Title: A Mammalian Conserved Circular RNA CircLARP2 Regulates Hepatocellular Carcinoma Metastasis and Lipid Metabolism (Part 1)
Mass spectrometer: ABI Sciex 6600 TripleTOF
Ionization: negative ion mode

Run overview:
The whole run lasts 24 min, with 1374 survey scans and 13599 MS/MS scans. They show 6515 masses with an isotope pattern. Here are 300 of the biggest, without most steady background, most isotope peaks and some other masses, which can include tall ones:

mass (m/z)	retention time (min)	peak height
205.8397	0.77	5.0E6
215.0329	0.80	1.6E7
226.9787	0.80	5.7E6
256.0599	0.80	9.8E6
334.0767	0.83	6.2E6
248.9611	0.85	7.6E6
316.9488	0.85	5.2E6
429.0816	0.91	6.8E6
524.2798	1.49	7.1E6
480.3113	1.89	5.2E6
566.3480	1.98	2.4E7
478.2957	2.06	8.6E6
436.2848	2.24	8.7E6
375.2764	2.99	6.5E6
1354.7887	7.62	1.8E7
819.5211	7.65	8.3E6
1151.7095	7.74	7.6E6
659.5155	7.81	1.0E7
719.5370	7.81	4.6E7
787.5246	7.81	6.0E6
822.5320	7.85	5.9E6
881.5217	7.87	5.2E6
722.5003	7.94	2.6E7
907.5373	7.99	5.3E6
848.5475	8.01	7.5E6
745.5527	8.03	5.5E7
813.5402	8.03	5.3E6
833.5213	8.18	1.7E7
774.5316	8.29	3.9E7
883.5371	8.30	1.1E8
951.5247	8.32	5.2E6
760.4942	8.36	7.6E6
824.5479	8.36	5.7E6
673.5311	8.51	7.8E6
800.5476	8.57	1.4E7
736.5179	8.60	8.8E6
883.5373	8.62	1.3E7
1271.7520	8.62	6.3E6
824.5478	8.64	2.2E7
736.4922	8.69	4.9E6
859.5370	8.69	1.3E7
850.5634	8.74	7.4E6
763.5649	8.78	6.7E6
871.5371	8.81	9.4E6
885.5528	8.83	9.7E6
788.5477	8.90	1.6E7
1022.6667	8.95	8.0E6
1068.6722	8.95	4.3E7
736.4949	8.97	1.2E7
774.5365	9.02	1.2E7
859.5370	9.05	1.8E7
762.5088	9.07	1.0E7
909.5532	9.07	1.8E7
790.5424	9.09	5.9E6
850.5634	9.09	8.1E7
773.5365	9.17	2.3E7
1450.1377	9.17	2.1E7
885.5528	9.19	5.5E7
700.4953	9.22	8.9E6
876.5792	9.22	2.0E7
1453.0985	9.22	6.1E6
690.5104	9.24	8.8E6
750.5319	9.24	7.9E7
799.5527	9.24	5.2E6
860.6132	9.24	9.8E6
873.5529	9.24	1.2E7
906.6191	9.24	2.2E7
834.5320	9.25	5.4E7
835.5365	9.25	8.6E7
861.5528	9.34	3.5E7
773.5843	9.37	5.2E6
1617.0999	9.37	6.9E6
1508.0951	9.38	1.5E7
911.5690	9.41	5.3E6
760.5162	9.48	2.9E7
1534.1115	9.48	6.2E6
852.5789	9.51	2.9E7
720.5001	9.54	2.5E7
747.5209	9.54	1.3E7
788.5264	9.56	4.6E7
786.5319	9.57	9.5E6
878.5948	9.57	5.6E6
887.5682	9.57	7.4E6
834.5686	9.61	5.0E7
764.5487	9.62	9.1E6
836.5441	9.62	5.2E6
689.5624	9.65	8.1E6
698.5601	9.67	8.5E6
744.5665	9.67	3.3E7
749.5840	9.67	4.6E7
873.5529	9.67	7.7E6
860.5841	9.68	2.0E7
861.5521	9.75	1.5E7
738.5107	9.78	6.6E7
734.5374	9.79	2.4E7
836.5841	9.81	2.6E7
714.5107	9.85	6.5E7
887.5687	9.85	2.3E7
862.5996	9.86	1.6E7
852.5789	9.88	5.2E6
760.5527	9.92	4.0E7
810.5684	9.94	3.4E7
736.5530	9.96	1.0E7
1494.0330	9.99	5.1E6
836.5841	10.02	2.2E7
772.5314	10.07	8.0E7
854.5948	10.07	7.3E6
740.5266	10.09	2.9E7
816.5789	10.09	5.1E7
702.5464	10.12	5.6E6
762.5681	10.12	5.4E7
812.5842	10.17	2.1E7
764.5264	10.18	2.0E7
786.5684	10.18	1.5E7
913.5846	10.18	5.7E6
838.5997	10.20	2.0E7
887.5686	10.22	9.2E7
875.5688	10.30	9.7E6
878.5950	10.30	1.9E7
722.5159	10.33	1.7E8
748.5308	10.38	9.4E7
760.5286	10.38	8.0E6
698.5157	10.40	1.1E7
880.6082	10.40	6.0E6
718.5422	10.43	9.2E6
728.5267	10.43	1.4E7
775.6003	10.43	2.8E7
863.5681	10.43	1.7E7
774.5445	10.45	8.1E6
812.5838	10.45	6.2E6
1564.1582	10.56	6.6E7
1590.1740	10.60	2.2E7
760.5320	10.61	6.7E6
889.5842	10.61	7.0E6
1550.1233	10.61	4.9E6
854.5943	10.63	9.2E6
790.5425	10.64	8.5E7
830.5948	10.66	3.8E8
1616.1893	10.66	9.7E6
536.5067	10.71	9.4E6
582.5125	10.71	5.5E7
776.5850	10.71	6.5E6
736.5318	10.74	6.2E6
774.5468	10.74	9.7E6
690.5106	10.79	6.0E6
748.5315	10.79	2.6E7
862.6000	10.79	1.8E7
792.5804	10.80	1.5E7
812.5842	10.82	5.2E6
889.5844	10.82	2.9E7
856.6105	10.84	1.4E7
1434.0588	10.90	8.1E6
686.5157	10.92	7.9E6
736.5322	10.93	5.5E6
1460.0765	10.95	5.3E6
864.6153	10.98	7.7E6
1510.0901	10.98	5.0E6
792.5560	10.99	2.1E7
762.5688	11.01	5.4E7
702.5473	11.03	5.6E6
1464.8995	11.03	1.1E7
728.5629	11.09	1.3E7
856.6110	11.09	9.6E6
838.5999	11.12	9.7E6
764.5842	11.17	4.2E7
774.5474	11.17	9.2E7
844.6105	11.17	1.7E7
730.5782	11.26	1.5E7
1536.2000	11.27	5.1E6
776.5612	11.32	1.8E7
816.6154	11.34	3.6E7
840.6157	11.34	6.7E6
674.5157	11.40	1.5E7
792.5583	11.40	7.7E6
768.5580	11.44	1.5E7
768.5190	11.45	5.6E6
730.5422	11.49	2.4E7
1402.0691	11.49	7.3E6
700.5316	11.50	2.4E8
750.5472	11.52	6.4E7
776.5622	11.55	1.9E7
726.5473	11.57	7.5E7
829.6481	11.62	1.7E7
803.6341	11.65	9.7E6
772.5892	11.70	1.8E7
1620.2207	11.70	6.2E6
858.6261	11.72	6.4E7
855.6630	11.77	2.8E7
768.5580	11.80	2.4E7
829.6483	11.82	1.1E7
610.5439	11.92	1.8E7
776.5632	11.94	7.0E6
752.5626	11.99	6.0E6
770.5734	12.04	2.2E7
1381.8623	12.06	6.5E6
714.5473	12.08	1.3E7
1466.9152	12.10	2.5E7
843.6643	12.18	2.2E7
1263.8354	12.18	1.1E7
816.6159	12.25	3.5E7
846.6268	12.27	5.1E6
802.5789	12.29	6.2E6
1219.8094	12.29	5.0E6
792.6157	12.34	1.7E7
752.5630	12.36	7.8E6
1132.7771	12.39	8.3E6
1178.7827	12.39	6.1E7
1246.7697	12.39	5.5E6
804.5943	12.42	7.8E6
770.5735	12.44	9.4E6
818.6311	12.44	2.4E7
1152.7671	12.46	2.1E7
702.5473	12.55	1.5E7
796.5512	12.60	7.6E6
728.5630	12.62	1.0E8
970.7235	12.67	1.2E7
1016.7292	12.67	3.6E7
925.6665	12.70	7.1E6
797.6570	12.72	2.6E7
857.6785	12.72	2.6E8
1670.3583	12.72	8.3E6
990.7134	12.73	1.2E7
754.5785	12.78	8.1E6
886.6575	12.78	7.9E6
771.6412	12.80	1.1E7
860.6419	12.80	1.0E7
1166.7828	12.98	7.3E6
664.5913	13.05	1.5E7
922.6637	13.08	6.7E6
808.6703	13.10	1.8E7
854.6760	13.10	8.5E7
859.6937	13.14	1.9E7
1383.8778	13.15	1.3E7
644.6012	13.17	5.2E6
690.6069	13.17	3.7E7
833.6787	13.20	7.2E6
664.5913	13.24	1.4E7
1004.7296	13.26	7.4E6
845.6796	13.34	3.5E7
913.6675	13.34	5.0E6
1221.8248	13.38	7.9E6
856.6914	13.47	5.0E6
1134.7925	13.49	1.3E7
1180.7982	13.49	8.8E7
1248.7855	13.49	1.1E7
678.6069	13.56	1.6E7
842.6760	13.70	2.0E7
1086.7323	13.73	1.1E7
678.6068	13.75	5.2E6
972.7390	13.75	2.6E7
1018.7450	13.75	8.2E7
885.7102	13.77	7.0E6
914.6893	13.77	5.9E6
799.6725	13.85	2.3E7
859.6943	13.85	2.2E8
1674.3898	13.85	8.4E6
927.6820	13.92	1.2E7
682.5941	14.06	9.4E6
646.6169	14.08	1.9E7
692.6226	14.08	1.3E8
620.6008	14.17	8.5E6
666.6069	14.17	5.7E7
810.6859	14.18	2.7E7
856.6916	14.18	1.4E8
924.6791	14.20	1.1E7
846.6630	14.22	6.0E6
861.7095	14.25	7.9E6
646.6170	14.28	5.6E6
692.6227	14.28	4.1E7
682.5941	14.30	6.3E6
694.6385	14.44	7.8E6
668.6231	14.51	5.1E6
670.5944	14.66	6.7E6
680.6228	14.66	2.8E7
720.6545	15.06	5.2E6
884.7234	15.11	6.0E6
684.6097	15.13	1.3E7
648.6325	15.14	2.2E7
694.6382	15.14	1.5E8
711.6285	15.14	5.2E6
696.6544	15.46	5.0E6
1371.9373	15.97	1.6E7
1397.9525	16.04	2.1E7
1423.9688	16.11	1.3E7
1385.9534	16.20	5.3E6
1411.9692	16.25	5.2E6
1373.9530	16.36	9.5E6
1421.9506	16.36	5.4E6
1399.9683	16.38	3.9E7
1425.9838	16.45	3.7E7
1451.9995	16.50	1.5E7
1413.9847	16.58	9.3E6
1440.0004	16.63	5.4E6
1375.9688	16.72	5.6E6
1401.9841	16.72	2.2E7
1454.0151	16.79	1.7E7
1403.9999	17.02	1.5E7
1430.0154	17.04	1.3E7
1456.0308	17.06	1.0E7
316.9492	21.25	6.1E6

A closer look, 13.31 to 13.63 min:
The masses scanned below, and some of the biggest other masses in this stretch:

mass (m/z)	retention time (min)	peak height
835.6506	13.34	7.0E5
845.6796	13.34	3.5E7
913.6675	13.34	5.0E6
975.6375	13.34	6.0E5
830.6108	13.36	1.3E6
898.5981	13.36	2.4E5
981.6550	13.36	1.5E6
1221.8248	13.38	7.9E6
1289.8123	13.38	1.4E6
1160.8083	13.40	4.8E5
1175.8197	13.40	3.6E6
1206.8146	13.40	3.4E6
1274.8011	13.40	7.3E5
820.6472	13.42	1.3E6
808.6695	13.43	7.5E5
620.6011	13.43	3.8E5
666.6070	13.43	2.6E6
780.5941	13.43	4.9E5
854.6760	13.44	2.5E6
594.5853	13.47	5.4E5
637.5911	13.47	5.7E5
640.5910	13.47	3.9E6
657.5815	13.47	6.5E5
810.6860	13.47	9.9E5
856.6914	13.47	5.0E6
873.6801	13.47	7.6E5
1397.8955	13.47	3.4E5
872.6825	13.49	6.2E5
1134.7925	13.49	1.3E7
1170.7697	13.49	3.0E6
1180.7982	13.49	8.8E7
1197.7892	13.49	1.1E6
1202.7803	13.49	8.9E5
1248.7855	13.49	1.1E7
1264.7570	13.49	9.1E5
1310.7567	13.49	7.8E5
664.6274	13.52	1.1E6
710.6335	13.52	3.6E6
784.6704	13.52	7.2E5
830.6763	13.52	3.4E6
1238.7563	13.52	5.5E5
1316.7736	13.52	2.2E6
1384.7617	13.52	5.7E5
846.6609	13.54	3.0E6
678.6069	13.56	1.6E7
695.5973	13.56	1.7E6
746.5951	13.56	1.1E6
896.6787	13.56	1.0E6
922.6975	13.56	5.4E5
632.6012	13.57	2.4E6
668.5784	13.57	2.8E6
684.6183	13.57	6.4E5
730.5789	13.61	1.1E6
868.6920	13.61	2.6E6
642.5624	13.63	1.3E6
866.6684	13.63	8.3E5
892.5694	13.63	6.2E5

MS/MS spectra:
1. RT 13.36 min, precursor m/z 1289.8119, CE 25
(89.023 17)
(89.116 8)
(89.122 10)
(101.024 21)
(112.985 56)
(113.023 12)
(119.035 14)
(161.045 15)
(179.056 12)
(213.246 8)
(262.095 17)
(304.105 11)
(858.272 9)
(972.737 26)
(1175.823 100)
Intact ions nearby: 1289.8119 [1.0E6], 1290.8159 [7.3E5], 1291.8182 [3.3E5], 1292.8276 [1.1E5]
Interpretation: The ion is C64H118N2NaO22-. This ion alone may not settle the call.

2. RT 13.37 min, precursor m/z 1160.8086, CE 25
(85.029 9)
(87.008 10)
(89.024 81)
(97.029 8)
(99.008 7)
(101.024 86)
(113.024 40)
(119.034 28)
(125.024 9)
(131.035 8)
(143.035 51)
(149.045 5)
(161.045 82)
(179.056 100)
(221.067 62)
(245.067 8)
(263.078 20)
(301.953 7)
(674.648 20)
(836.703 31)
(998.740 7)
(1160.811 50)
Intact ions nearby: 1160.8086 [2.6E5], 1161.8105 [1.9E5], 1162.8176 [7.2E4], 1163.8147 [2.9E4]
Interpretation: [M-H]- of C62H115NO18; a weak lead is iGb3Cer d18:1/26:1, CCCCCCCCC=CCCCCCCCCCCCCCCCC(=O)NC(COC1OC(CO)C(OC2OC(CO)C(O)C(OC3OC(CO)C(O)C(O)C3O)C2O)C(O)C1O)C(O)C=CCCCCCCCCCCCCC or something close to it. Estimated probability 0.51.
Peaks:
  m/z 97.029 C5H5O2-
  m/z 99.008 C4H3O3-
  m/z 113.024 C5H5O3-
  m/z 125.024 C6H5O3-
  m/z 131.035 C5H7O4-
  m/z 143.035 C6H7O4-
  m/z 149.045 C5H9O5-
  m/z 161.045 C6H9O5-
  m/z 179.056 C6H11O6-
  m/z 221.067 C8H13O7-
  m/z 245.067 C10H13O7-
  m/z 263.078 C10H15O8-
  m/z 674.648 C44H84NO3-
  m/z 836.703 C50H94NO8-
  m/z 998.740 C52H104NO16-
  m/z 1160.811 precursor

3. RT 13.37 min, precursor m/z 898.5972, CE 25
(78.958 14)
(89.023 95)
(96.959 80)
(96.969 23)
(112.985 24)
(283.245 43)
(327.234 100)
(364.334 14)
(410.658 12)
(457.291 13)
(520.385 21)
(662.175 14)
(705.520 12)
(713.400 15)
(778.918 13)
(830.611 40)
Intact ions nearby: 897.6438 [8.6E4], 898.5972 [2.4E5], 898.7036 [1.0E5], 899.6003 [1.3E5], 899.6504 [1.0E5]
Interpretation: A weak lead: PE O-44:7, C49H86NO7P, [M-H+HCOONa]-. This ion alone may not settle the call. Estimated probability 0.63.
Peaks:
  m/z 78.958 O3P-
  m/z 112.985 C2H2NaO4-
  m/z 283.245 C21H31-
  m/z 327.234 C22H31O2-
  m/z 457.291 C35H37-
  m/z 830.611 C49H85NO7P-

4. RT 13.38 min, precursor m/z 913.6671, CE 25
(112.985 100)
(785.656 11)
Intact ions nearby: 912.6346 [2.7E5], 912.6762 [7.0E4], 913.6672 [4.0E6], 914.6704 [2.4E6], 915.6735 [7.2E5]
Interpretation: Ion formula probably C48H95N2NaO10P-. This ion alone may not settle the call.

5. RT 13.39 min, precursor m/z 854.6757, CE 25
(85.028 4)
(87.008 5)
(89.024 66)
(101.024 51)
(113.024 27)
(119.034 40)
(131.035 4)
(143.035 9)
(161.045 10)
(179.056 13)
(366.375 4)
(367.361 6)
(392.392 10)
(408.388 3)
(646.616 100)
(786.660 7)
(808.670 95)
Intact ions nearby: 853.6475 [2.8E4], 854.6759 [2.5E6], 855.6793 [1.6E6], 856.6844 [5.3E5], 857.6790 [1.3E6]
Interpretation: The ion is C49H92NO10-. Estimated probability 1.00.
Peaks:
  m/z 87.008 C3H3O3-
  m/z 131.035 C5H7O4-
  m/z 143.035 C6H7O4-
  m/z 161.045 C6H9O5-
  m/z 179.056 C6H11O6-
  m/z 392.392 C26H50NO-
  m/z 646.616 C42H80NO3-
  m/z 808.670 C48H90NO8-

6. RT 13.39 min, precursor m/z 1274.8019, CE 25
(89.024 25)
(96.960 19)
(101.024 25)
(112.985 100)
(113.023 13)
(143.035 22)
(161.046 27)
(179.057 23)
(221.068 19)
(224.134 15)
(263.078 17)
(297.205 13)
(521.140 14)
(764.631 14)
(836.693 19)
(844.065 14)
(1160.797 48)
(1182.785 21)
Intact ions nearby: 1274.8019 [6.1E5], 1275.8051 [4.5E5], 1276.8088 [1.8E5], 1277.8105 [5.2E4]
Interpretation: Elutes with scan 2, and the two masses fit one molecule, C62H115NO18, as [M-H]- there and [M+CF3COO]- here. The ion is then C64H115F3NO20-.
Peaks:
  m/z 89.024 C3H5O3-
  m/z 112.985 C2F3O2-
  m/z 113.023 C3H4F3O-
  m/z 143.035 C6H7O4-
  m/z 161.046 C6H9O5-
  m/z 179.057 C6H11O6-
  m/z 221.068 C8H13O7-
  m/z 263.078 C10H15O8-
  m/z 764.631 C48H83F3O3-•
  m/z 1160.797 C63H113FO17-•

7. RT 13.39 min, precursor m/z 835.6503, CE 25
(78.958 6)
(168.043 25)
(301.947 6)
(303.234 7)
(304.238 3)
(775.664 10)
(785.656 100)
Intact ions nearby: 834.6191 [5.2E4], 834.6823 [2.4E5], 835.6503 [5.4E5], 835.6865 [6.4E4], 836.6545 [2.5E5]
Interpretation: A weak lead: SM 41:1;O2, C46H93N2O6P, [M+Cl]-. This ion alone may not settle the call. Estimated probability 0.69.
Peaks:
  m/z 78.958 O3P-
  m/z 168.043 C4H11NO4P-
  m/z 303.234 C20H31O2-

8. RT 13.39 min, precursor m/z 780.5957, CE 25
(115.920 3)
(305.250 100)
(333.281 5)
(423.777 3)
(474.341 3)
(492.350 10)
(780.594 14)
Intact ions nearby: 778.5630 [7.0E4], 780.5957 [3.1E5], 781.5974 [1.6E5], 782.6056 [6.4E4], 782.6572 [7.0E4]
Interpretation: The ion is C45H83NO7P-. Estimated probability 0.93. Class: Glycerophospholipids.
Peaks:
  m/z 305.250 C20H33O2-
  m/z 333.281 C22H37O2-
  m/z 780.594 precursor

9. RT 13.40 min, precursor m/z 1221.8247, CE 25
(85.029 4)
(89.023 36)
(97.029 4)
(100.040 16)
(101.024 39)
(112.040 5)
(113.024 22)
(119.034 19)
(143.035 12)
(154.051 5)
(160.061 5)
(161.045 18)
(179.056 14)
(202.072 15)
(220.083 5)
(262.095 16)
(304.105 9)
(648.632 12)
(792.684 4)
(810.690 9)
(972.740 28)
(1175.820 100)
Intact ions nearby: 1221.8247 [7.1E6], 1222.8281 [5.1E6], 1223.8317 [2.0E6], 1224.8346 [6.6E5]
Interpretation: The ion is C63H117N2O20-. Estimated probability 0.97. Class: Sphingolipids.
Peaks:
  m/z 85.029 C4H5O2-
  m/z 143.035 C6H7O4-
  m/z 154.051 C7H8NO3-
  m/z 161.045 C6H9O5-
  m/z 179.056 C6H11O6-
  m/z 202.072 C8H12NO5-
  m/z 220.083 C8H14NO6-
  m/z 304.105 C12H18NO8-
  m/z 972.740 C54H102NO13-
  m/z 1175.820 C62H115N2O18-

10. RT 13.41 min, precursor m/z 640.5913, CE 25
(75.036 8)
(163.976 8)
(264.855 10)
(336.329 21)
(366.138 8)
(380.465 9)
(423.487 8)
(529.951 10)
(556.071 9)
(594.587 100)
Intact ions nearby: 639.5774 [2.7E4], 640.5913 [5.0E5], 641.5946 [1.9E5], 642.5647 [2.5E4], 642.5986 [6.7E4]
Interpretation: The ion is C39H78NO5-. Estimated probability 0.95. Class: Sphingolipids.
Peaks:
  m/z 336.329 C22H42NO-
  m/z 594.587 C38H76NO3-

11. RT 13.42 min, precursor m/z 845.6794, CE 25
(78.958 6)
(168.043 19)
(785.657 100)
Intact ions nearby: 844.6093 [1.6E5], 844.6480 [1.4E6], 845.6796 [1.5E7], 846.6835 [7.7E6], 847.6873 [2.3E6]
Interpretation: Elutes with scan 7, and the two masses fit one molecule, C46H93N2O6P, as [M+Cl]- there and [M+HCOO]- here. Level 3: SM 41:1;O2 | C46H93N2O6P | [M+HCOO]-. Only the total of carbons and double bonds is known.
Peaks:
  m/z 168.043 C4H11NO4P-
  m/z 785.657 C45H90N2O6P-

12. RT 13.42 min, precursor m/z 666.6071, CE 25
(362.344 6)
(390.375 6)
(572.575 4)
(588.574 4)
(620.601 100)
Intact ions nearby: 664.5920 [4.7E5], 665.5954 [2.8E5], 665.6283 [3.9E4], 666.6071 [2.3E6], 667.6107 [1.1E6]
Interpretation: The ion is C41H80NO5-. Estimated probability 1.00. Class: Sphingolipids.
Peaks:
  m/z 362.344 C24H44NO-
  m/z 390.375 C26H48NO-
  m/z 620.601 C40H78NO3-

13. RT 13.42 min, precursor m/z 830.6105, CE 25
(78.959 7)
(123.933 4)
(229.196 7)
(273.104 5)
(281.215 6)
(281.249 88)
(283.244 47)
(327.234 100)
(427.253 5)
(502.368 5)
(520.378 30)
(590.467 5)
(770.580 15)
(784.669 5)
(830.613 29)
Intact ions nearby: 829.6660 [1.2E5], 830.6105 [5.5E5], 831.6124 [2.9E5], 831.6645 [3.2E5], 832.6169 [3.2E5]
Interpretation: Comes out with scan 3, and together they fit one molecule, C49H86NO7P, as [M-H+HCOONa]- there and [M-H]- here. That would make the ion C49H85NO7P-.
Peaks:
  m/z 78.959 O3P-
  m/z 229.196 C17H25-
  m/z 281.249 C18H33O2-
  m/z 283.244 C21H31-
  m/z 327.234 C22H31O2-
  m/z 502.368 C27H53NO5P-
  m/z 520.378 C27H55NO6P-
  m/z 830.613 precursor

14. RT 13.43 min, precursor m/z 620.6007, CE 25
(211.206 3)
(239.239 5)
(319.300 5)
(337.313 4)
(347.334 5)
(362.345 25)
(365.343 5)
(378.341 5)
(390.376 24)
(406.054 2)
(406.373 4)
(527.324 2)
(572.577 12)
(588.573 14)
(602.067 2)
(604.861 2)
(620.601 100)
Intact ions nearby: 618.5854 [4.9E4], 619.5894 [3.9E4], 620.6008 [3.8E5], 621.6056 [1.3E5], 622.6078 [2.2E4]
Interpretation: Comes out with scan 12, whose fragments include this mass, so it may be a piece formed before the scan. From this scan alone: Ion C40H78NO3-, likely [M-H]- of C40H79NO3; structure open. Estimated probability 0.99. Class: Sphingolipids.
Peaks:
  m/z 239.239 C16H31O-
  m/z 347.334 C24H43O-
  m/z 362.345 C24H44NO-
  m/z 365.343 C24H45O2-
  m/z 390.376 C26H48NO-
  m/z 588.573 C39H74NO2-
  m/z 620.601 precursor

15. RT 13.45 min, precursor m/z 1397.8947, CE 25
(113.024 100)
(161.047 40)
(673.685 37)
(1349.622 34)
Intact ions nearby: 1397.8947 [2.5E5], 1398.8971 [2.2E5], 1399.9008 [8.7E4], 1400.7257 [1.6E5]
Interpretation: Ion C70H129N2O25-, likely [M+HCOO]- of C69H128N2O23; structure open. This scan alone may not settle the call. Estimated probability 0.75.
Peaks:
  m/z 113.024 C5H5O3-
  m/z 161.047 C6H9O5-
Ranked candidates:
  Gb4Cer d18:1/24:0, CCCCCCCCCCCCCC=CC(O)C(COC1OC(CO)C(OC2OC(CO)C(OC3OC(CO)C(O)C(OC4OC(CO)C(O)C(O)C4NC(C)=O)C3O)C(O)C2O)C(O)C1O)NC(=O)CCCCCCCCCCCCCCCCCCCCCCC as [M+CH3COO]-: 0.07
  CCCCCCCCCCCCCC=CC(O)C(COC1OC(CO)C(OC2OC(CO)C(OC3OC(CO)C(O)C(OC4OC(CO)C(O)C(O)C4NC(C)=O)C3O)C(O)C2O)C(O)C1O)NC(=O)CCCCCCCCCCCCCCCCCCCCCCCC as [M+HCOO]-: 0.04
  GA1 d20:1/23:0, CCCCCCCCCCCCCCCC=CC(O)C(COC1OC(CO)C(OC2OC(CO)C(OC3OC(CO)C(O)C(OC4OC(CO)C(O)C(O)C4O)C3NC(C)=O)C(O)C2O)C(O)C1O)NC(=O)CCCCCCCCCCCCCCCCCCCCCC as [M+HCOO]-: 0.03
  none of these: 0.86

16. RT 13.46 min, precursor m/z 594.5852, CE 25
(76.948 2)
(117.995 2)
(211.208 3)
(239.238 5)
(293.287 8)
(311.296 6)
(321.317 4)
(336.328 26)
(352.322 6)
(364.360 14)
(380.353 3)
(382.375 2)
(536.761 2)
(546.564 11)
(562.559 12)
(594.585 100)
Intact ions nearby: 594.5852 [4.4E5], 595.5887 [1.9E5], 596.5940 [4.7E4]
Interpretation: Elutes with scan 10, and together they fit one molecule, C38H77NO3, as [M+HCOO]- there and [M-H]- here. That would make the ion C38H76NO3-.
Peaks:
  m/z 211.208 C14H27O-
  m/z 239.238 C16H31O-
  m/z 311.296 C20H39O2-
  m/z 321.317 C22H41O-
  m/z 336.328 C22H42NO-
  m/z 364.360 C24H46NO-
  m/z 380.353 C24H46NO2-
  m/z 546.564 C37H72NO-
  m/z 562.559 C37H72NO2-
  m/z 594.585 precursor

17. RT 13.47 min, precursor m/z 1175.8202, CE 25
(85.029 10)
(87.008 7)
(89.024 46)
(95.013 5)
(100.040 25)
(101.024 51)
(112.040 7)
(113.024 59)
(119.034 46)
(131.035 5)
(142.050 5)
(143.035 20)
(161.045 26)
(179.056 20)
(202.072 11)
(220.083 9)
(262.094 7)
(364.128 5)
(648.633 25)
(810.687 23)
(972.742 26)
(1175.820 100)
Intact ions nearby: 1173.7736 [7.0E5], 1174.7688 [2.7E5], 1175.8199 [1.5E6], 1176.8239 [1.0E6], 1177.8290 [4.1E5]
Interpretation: Elutes with scan 9, and the two masses fit one molecule, C62H116N2O18, as [M+HCOO]- there and [M-H]- here. That would make the ion C62H115N2O18-.

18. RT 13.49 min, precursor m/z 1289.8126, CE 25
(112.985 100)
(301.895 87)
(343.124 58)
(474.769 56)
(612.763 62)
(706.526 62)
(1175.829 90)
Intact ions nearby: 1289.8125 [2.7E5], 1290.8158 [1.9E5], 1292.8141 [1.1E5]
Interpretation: Elutes with scan 17, and together they fit one molecule, C62H116N2O18, as [M-H]- there and [M+CF3COO]- here. That would make the ion C64H116F3N2O20-.

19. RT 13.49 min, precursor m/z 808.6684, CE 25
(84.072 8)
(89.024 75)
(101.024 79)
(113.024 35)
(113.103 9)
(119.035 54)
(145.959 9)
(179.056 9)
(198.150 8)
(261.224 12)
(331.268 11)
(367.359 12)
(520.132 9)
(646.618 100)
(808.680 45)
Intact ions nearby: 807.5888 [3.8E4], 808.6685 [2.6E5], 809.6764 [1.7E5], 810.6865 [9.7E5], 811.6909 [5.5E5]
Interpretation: Likely the lipid HexCer 42:2;O2 (C48H91NO8, [M-H]-). Estimated probability 0.89.
Peaks:
  m/z 113.024 C5H5O3-
  m/z 119.035 C4H7O4-
  m/z 179.056 C6H11O6-
  m/z 198.150 C11H20NO2-
  m/z 261.224 C18H29O-
  m/z 367.359 C24H47O2-
  m/z 646.618 C42H80NO3-

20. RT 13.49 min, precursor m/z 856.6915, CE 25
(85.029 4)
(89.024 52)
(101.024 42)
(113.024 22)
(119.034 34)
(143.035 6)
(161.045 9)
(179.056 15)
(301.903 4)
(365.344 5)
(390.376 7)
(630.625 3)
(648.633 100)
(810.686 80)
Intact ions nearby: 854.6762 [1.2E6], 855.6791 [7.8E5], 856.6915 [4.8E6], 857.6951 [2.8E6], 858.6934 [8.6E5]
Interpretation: The ion is C49H94NO10-. Estimated probability 0.99.
Peaks:
  m/z 143.035 C6H7O4-
  m/z 161.045 C6H9O5-
  m/z 179.056 C6H11O6-
  m/z 365.344 C24H45O2-
  m/z 390.376 C26H48NO-
  m/z 648.633 C42H82NO3-
  m/z 810.686 C48H92NO8-

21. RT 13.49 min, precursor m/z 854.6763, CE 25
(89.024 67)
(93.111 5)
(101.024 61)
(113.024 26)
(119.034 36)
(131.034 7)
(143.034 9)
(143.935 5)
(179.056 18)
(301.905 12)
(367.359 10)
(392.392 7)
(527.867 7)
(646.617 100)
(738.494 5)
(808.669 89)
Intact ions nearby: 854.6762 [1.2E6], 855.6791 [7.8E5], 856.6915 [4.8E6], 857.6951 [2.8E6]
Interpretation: The ion is C49H92NO10-. Estimated probability 1.00.
Peaks:
  m/z 113.024 C5H5O3-
  m/z 143.034 C6H7O4-
  m/z 179.056 C6H11O6-
  m/z 367.359 C24H47O2-
  m/z 646.617 C42H80NO3-
  m/z 808.669 C48H90NO8-

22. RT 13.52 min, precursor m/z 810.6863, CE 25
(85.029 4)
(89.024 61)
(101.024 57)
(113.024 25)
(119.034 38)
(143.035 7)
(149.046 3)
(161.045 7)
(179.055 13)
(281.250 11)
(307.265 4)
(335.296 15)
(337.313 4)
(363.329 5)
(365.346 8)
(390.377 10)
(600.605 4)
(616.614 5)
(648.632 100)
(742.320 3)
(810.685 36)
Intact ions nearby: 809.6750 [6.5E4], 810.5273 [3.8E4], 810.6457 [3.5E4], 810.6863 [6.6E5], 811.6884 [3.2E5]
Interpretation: Elutes with scan 20, and together they fit one molecule, C48H93NO8, as [M+HCOO]- there and [M-H]- here. [M-H]- of HexCer 42:1;O2, C48H93NO8.

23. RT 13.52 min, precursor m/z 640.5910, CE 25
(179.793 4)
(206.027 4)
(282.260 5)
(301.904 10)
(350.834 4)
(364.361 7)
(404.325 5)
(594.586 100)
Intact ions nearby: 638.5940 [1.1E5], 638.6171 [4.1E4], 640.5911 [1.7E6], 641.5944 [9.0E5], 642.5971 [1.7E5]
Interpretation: The ion is C39H78NO5-. Estimated probability 0.98. Class: Sphingolipids.
Peaks:
  m/z 594.586 C38H76NO3-

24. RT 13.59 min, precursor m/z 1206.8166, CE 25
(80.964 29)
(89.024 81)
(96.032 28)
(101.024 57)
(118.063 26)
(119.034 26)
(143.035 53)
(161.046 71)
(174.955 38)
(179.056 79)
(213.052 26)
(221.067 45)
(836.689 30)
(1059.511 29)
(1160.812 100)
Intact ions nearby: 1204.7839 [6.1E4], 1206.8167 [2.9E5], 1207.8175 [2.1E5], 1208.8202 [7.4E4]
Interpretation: This mass peaks at the same time as that of scan 2, and together they fit one molecule, C62H115NO18, as [M-H]- there and [M+HCOO]- here. That would make the ion C63H116NO20-.

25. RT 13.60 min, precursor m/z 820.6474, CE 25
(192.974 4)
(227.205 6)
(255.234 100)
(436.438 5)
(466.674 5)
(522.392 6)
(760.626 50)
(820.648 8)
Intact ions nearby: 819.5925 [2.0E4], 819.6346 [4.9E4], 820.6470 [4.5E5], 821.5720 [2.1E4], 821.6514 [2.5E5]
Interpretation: A weak lead: PC O-36:0, C44H90NO7P, [M+HCOO]-. Estimated probability 0.62.
Peaks:
  m/z 255.234 C16H31O2-
  m/z 760.626 C43H87NO7P-
  m/z 820.648 precursor

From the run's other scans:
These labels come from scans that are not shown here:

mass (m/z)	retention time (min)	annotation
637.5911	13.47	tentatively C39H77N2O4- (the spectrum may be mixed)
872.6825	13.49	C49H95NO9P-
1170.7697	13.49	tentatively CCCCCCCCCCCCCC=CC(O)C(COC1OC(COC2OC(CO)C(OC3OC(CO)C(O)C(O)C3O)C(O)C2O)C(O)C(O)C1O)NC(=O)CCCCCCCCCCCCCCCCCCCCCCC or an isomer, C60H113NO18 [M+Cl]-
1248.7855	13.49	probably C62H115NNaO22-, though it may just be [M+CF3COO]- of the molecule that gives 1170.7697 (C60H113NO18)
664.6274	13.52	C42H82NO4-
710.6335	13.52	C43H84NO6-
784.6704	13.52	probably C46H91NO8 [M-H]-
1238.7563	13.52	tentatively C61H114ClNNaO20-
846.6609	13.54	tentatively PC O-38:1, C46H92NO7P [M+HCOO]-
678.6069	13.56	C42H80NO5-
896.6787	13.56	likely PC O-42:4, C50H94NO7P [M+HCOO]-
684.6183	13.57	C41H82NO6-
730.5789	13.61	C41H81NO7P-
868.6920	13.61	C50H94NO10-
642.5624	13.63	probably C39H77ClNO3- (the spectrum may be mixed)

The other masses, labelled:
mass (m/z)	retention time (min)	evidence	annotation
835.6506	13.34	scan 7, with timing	probably [M+Cl]- of the molecule that gives 845.6796 (SM 41:1;O2)
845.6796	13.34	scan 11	SM 41:1;O2, C46H93N2O6P [M+HCOO]-
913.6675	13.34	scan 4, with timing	probably [M+HCOO+HCOONa]- of the molecule that gives 845.6796 (SM 41:1;O2)
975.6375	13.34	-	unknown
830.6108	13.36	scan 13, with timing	probably [M-H]- of the molecule that gives 898.5981 (tentatively PE O-44:7)
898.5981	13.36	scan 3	tentatively PE O-44:7, C49H86NO7P [M-H+HCOONa]-
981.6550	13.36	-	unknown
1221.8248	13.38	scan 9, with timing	probably [M+HCOO]- of the molecule that gives 1175.8197 (C62H116N2O18)
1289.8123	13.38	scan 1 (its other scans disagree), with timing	probably C64H118N2NaO22-, though it may just be [M+CF3COO]- of the molecule that gives 1175.8197 (C62H116N2O18)
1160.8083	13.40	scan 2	tentatively iGb3Cer d18:1/26:1 or an isomer, C62H115NO18 [M-H]-
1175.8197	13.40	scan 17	probably C62H116N2O18 [M-H]-
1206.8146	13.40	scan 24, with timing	probably [M+HCOO]- of the molecule that gives 1160.8083 (tentatively iGb3Cer d18:1/26:1 or an isomer)
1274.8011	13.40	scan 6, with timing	probably [M+CF3COO]- of the molecule that gives 1160.8083 (tentatively iGb3Cer d18:1/26:1 or an isomer)
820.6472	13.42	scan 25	tentatively PC O-36:0, C44H90NO7P [M+HCOO]-
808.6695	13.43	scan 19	likely HexCer 42:2;O2, C48H91NO8 [M-H]-
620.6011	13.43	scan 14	probably C40H79NO3 [M-H]-
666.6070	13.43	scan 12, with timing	probably [M+HCOO]- of the molecule that gives 620.6011 (C40H79NO3)
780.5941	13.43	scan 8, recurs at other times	C45H83NO7P- (perhaps background, or a peak's tail)
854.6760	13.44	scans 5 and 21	C49H92NO10-
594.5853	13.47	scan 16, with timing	probably [M-H]- of the molecule that gives 640.5910 (C38H77NO3)
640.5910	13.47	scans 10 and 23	C39H78NO5-, which with 594.5853 and 657.5815 fits [M+HCOO]- of C38H77NO3
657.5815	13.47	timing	probably [M+NO3]- of the molecule that gives 640.5910 (C38H77NO3)
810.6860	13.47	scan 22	likely HexCer 42:1;O2, C48H93NO8 [M-H]-
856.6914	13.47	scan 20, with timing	probably [M+HCOO]- of the molecule that gives 810.6860 (likely HexCer 42:1;O2)
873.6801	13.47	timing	probably [M+NO3]- of the molecule that gives 810.6860 (likely HexCer 42:1;O2)
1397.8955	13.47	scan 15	probably C69H128N2O23 [M+HCOO]-
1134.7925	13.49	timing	probably [M-H]- of the molecule that gives 1170.7697 (C60H113NO18)
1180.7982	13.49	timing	probably [M+HCOO]- of the molecule that gives 1170.7697 (C60H113NO18)
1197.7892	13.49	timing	probably [M+NO3]- of the molecule that gives 1170.7697 (C60H113NO18)
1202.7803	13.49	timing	probably [M-H+HCOONa]- of the molecule that gives 1170.7697 (C60H113NO18)
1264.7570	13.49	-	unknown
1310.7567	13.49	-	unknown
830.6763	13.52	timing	probably [M+HCOO]- of the molecule that gives 784.6704 (C46H91NO8)
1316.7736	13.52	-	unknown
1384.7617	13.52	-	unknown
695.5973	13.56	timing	probably [M+NO3]- of the molecule that gives 678.6069 (C41H79NO3)
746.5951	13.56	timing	probably [M+HCOO+HCOONa]- of the molecule that gives 678.6069 (C41H79NO3)
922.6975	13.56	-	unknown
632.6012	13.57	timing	probably [M-H]- of the molecule that gives 678.6069 (C41H79NO3)
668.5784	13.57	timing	probably [M+Cl]- of the molecule that gives 678.6069 (C41H79NO3)
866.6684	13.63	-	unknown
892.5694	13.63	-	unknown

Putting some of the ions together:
- At 13.34 min, 3 masses probably come from one molecule, SM 41:1;O2 (C46H93N2O6P): 845.6796 [M+HCOO]-, 835.6506 [M+Cl]- and 913.6675 [M+HCOO+HCOONa]-.
- At 13.36 min, 2 masses probably come from one molecule, tentatively PE O-44:7 (C49H86NO7P): 898.5981 [M-H+HCOONa]- and 830.6108 [M-H]-.
- At 13.40 min, 3 masses probably come from one molecule, tentatively iGb3Cer d18:1/26:1 or an isomer (C62H115NO18): 1160.8083 [M-H]-, 1206.8146 [M+HCOO]- and 1274.8011 [M+CF3COO]-.
- At 13.40 min, 2 masses probably come from one molecule, C62H116N2O18: 1175.8197 [M-H]- and 1221.8248 [M+HCOO]-.
- At 13.43 min, 2 masses probably come from one molecule, C40H79NO3: 620.6011 [M-H]- and 666.6070 [M+HCOO]-.
- At 13.47 min, 3 masses probably come from one molecule, likely HexCer 42:1;O2 (C48H93NO8): 810.6860 [M-H]-, 856.6914 [M+HCOO]- and 873.6801 [M+NO3]-.
- At 13.47 min, 3 masses probably come from one molecule, C38H77NO3: 640.5910 [M+HCOO]-, 594.5853 [M-H]- and 657.5815 [M+NO3]-.
- At 13.49 min, 5 masses probably come from one molecule, tentatively CCCCCCCCCCCCCC=CC(O)C(COC1OC(COC2OC(CO)C(OC3OC(CO)C(O)C(O)C3O)C(O)C2O)C(O)C(O)C1O)NC(=O)CCCCCCCCCCCCCCCCCCCCCCC or an isomer (C60H113NO18): 1170.7697 [M+Cl]-, 1134.7925 [M-H]-, 1180.7982 [M+HCOO]-, 1197.7892 [M+NO3]- and 1202.7803 [M-H+HCOONa]-.
- At 13.52 min, 2 masses probably come from one molecule, C46H91NO8: 784.6704 [M-H]- and 830.6763 [M+HCOO]-.
- At 13.56 min, 5 masses probably come from one molecule, C41H79NO3: 678.6069 [M+HCOO]-, 632.6012 [M-H]-, 668.5784 [M+Cl]-, 695.5973 [M+NO3]- and 746.5951 [M+HCOO+HCOONa]-.